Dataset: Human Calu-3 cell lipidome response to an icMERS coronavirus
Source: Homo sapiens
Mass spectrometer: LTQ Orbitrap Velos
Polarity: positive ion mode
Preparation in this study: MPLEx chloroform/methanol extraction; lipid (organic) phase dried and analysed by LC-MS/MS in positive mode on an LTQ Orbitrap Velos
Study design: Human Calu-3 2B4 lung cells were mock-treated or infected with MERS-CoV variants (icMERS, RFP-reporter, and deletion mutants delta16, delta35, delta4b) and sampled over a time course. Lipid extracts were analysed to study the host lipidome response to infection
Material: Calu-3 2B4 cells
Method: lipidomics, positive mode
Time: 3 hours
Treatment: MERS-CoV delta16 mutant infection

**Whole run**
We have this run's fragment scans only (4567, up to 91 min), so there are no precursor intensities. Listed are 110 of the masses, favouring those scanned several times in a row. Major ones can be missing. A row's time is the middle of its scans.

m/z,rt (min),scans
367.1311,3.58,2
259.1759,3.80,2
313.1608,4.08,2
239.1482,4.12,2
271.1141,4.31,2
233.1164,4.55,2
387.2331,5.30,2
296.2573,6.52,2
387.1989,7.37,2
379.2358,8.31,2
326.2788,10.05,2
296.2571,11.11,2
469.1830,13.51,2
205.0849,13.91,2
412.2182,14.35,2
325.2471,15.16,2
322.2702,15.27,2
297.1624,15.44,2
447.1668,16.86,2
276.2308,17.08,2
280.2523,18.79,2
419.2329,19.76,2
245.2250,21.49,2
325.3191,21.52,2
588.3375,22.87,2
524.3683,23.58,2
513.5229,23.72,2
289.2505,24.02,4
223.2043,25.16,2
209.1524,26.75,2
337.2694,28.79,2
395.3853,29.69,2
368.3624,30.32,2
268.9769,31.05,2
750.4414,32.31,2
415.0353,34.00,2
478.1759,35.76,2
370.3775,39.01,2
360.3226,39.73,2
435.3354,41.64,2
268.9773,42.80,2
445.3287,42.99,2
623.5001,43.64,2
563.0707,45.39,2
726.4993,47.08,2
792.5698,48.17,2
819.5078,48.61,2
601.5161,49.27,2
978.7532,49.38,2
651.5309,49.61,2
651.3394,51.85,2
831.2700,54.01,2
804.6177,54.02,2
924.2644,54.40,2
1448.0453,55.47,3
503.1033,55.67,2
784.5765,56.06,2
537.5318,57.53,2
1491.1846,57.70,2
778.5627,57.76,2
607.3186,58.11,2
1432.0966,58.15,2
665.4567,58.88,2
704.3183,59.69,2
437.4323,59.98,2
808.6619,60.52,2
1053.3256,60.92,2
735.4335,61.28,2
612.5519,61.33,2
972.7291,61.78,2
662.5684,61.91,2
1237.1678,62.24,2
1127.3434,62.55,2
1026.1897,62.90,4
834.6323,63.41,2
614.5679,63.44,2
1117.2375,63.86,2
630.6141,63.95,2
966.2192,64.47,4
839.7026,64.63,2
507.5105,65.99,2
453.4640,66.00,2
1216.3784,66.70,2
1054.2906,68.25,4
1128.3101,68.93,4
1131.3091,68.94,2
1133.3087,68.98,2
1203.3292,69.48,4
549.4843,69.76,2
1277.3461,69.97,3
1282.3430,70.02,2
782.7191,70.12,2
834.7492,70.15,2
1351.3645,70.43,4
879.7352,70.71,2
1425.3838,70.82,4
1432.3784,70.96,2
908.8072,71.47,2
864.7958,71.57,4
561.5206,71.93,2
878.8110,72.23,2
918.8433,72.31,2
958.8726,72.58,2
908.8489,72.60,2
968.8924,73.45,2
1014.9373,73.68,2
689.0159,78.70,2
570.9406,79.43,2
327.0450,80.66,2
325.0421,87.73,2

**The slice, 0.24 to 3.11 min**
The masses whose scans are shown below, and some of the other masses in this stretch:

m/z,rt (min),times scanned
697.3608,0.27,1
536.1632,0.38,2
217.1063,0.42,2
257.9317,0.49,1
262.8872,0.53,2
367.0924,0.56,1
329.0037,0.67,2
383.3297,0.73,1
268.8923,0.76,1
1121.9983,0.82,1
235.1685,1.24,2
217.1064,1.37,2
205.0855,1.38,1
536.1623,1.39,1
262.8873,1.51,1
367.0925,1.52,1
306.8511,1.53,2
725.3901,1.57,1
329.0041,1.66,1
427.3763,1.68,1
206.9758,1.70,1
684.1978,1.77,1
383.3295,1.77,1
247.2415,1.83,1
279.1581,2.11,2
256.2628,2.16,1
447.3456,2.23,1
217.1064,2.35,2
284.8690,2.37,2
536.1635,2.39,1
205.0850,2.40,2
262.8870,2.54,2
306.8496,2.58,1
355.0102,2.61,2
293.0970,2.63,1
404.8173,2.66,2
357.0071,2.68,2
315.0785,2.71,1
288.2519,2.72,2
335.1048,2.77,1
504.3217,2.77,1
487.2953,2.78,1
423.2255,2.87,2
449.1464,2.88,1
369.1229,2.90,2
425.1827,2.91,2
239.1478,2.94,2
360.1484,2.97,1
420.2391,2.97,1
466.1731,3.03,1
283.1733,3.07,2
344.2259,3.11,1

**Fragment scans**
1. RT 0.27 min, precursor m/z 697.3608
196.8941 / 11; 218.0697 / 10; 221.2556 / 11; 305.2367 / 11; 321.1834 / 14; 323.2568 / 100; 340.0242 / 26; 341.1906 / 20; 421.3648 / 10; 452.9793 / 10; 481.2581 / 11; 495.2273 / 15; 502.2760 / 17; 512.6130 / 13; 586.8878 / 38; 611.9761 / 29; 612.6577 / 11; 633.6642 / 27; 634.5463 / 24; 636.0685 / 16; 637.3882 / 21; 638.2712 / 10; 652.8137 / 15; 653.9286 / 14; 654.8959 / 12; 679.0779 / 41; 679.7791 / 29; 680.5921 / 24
Tentative composition C32H57O16+. Much of the strong signal is not assigned to this ion.

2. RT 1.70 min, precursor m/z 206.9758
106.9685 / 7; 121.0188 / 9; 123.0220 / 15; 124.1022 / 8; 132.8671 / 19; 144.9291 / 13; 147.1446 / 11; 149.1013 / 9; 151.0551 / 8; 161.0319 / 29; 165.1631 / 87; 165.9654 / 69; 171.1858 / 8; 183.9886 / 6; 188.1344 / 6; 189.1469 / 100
No confident formula. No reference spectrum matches.

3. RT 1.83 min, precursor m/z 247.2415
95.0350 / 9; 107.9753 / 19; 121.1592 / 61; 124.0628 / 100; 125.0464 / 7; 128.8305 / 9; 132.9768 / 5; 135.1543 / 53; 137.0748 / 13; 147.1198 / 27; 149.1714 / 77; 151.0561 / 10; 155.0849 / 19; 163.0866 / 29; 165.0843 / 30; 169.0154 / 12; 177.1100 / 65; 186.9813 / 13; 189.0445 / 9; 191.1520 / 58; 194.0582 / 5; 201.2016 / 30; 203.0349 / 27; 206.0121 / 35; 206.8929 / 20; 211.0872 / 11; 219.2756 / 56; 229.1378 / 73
Neutral losses: C2H6O to 201.2016. No confident formula. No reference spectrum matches.

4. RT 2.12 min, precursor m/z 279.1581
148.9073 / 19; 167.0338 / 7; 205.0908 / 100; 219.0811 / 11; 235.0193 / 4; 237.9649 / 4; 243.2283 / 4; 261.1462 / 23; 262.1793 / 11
Tentative composition C16H23O4+. Much of the strong signal is not assigned to this ion.

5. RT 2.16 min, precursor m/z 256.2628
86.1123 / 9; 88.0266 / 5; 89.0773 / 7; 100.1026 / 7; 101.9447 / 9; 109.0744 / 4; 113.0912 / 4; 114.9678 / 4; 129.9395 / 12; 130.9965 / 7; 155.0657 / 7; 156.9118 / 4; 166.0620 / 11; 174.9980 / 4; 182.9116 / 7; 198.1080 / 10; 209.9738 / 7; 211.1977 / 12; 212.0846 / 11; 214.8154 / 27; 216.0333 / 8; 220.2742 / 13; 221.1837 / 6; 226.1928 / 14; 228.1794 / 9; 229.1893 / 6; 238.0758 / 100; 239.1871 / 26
Tentative composition C16H34NO+. A better scan would help confirm this. Much of the strong signal is not assigned to this ion.

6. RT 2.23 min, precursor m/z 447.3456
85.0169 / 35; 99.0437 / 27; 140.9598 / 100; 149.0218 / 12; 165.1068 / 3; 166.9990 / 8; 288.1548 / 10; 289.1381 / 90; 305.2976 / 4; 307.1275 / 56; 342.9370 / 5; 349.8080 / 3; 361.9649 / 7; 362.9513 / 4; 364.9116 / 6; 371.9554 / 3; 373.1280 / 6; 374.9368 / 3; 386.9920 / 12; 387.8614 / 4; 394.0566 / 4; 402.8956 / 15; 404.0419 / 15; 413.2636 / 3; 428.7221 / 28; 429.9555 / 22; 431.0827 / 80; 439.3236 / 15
Tentative composition C28H47O4+. A better scan would help confirm this. Much of the strong signal is not assigned to this ion.

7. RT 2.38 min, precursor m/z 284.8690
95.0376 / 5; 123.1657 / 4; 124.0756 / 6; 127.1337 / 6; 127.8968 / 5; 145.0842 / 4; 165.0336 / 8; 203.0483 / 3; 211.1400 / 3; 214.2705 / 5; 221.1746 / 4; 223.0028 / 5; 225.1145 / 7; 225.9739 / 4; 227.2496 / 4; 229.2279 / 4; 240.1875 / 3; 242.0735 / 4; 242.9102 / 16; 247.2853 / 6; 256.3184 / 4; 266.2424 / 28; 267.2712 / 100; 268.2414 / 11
Likely inorganic or metal-containing ion. A better scan would help confirm this.

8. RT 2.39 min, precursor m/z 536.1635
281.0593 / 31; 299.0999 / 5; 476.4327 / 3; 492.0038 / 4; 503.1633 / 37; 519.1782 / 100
Likely siloxane background ion. A better scan would help confirm this.

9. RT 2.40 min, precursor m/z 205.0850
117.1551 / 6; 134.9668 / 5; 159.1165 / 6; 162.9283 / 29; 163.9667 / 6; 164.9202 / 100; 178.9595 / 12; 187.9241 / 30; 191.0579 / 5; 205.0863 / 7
Likely inorganic or metal-containing ion.

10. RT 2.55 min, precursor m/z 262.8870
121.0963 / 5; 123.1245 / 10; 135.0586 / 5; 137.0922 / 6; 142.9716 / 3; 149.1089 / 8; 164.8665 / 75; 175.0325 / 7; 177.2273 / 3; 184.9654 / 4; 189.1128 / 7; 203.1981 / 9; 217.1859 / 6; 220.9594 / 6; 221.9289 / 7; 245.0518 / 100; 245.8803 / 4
Likely inorganic or metal-containing ion. A better scan would help confirm this.

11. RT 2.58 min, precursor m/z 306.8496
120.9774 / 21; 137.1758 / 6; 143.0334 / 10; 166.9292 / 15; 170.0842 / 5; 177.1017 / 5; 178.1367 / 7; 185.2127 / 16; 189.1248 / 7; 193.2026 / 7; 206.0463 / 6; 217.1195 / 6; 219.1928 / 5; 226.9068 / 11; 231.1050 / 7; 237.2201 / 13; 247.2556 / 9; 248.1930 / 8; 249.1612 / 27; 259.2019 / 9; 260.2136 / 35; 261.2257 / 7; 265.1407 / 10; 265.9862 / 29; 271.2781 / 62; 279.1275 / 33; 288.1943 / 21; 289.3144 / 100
Likely inorganic or metal-containing ion. A better scan would help confirm this.

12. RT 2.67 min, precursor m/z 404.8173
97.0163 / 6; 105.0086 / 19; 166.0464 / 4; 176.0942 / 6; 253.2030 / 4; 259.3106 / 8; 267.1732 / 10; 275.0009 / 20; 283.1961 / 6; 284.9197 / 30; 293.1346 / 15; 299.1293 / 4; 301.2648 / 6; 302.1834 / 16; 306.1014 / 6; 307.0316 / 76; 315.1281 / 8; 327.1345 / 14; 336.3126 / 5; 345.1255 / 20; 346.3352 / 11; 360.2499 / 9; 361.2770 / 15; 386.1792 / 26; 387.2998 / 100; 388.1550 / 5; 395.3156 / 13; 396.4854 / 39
Likely inorganic or metal-containing ion. A better scan would help confirm this.

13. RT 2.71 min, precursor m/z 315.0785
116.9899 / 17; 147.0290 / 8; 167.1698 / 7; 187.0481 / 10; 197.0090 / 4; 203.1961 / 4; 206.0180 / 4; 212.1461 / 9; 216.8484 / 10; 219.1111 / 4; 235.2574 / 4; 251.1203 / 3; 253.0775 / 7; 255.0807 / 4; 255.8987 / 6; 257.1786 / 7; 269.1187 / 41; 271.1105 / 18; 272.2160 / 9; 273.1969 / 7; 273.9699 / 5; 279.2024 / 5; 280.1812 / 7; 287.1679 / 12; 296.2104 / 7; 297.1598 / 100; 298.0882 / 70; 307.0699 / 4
The ion is C10H16N2NaO8+. This ion alone may not settle the call. Much of the strong signal is not assigned to this ion.

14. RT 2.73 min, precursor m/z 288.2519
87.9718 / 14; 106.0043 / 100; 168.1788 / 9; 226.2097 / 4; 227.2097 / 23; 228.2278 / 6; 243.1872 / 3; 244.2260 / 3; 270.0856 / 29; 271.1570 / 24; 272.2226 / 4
Tentative composition C16H34NO3+.

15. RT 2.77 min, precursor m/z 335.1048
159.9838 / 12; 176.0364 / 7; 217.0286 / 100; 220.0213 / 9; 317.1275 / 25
Tentative composition C16H19N2O4S+. A better scan would help confirm this.

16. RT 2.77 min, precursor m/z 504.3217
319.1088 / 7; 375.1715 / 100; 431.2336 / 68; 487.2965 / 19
Neutral losses: NH3 to 487.2965. Tentative composition C29H47NO4P+.
Structure candidates for C29H43O4P [M+NH4]+, most likely first:
CC(C)(C)c1cc2c(c(C(C)(C)C)c1)OP(=O)(O)Oc1c(cc(C(C)(C)C)cc1C(C)(C)C)C2 (0.47)
something else (0.53)

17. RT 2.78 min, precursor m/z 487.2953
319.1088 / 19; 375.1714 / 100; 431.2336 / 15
Neutral losses: C4H8 to 431.2336. [M+H]+ of C29H43O4P; best candidate, uncertain: CC(C)(C)c1cc2c(c(C(C)(C)C)c1)OP(=O)(O)Oc1c(cc(C(C)(C)C)cc1C(C)(C)C)C2. Likely class: Organic phosphoric acids and derivatives.
Structure candidates for C29H43O4P [M+H]+, most likely first:
CC(C)(C)c1cc2c(c(C(C)(C)C)c1)OP(=O)(O)Oc1c(cc(C(C)(C)C)cc1C(C)(C)C)C2 (0.54)
CC(C)(C)c1ccc2c(C(C)(C)C)c1Cc1c(C(C)(C)C)ccc(c1C(C)(C)C)OP(=O)(O)O2 (0.04)
COP1(=O)Oc2c(cc(C(C)(C)C)cc2C(C)(C)C)-c2cc(C(C)(C)C)cc(C(C)(C)C)c2O1 (0.04)
CC(C)(C)c1cc2c(c(C(C)(C)C)c1)Cc1c(cc(C(C)(C)C)cc1C(C)(C)C)OP(=O)(O)O2 (0.04)
something else (0.34)

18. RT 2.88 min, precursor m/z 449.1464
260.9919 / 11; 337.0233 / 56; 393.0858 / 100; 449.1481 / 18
Neutral losses: C4H8 to 393.0858. Tentative composition C19H31O8P2+. A better scan would help confirm this.
Structure candidates for C19H30O8P2 [M+H]+, most likely first:
CC(C)(C)c1ccc(OP2(=O)OCC3(COP(=O)(O)OC3)CO2)c(C(C)(C)C)c1 (0.32)
something else (0.68)

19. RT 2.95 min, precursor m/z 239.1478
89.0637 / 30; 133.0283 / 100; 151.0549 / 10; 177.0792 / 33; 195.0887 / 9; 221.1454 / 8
The ion is C10H23O6+. A better scan would help confirm this. Much of the strong signal is not assigned to this ion.

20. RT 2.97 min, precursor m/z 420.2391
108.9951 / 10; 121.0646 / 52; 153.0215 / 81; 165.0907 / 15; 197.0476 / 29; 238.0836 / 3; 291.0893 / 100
[M+NH4]+ of C20H34O6S; a weak lead is entsufon, CC(C)(C)CC(C)(C)c1ccc(OCCOCCOCCS(=O)(=O)O)cc1 or something close to it. Likely class: Benzene and substituted derivatives.
Structure candidates for C20H34O6S [M+NH4]+, most likely first:
entsufon, CC(C)(C)CC(C)(C)c1ccc(OCCOCCOCCS(=O)(=O)O)cc1 (0.49)
something else (0.51)

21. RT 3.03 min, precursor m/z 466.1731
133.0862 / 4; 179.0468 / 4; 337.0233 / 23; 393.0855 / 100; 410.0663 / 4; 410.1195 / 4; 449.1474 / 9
Ranked ion formulas (unconfirmed): C28H24N3O4+, score 0.73. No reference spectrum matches.

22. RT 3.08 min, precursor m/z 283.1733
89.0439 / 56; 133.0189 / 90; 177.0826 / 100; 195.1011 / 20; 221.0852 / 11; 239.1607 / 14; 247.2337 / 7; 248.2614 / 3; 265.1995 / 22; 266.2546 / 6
The ion is C12H27O7+. A better scan would help confirm this. Much of the strong signal is not assigned to this ion.

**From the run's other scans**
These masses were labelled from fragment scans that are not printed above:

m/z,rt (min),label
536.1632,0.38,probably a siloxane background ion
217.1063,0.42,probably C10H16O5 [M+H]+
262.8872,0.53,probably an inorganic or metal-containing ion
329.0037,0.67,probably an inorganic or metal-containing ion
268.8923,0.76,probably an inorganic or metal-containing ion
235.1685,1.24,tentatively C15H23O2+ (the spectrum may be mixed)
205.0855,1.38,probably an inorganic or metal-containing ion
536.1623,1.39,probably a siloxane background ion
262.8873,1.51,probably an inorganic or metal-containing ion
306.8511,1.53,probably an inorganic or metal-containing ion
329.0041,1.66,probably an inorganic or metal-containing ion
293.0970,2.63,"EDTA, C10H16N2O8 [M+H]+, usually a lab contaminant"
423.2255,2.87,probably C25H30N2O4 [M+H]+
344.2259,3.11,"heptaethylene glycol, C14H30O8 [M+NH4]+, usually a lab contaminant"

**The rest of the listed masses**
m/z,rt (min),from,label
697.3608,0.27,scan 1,tentatively C32H57O16+ (the spectrum may be mixed)
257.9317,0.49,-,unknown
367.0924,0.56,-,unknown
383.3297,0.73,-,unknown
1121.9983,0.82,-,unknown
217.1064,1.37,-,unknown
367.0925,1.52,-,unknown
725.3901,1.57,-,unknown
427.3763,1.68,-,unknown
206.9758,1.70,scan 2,unknown
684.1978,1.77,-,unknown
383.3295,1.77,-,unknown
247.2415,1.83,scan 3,unknown
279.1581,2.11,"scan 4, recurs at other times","tentatively C16H23O4+ (the spectrum may be mixed) (perhaps background, or a peak's tail)"
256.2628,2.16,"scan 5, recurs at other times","tentatively C16H34NO+ (the spectrum may be mixed) (perhaps background, or a peak's tail)"
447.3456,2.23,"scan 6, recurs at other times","tentatively C28H47O4+ (the spectrum may be mixed) (perhaps background, or a peak's tail)"
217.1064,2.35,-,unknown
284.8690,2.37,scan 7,probably an inorganic or metal-containing ion
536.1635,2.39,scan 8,probably a siloxane background ion
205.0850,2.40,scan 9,probably an inorganic or metal-containing ion
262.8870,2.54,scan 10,probably an inorganic or metal-containing ion
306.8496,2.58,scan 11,probably an inorganic or metal-containing ion
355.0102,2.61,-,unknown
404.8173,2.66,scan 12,probably an inorganic or metal-containing ion
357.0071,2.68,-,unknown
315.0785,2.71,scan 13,probably C10H16N2NaO8+ (the spectrum may be mixed)
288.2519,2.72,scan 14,tentatively C16H34NO3+
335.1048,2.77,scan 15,tentatively C16H19N2O4S+
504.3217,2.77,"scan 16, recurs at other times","tentatively C29H47NO4P+ (perhaps background, or a peak's tail)"
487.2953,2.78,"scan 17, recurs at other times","tentatively CC(C)(C)c1cc2c(c(C(C)(C)C)c1)OP(=O)(O)Oc1c(cc(C(C)(C)C)cc1C(C)(C)C)C2, C29H43O4P [M+H]+, usually a lab contaminant (perhaps background, or a peak's tail)"
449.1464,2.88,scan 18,tentatively C19H31O8P2+
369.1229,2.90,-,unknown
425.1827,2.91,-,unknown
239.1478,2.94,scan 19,probably C10H23O6+ (the spectrum may be mixed)
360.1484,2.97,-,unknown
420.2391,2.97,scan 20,"tentatively entsufon or an isomer, C20H34O6S [M+NH4]+, usually a lab contaminant"
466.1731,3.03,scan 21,unknown
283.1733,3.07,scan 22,probably C12H27O7+ (the spectrum may be mixed)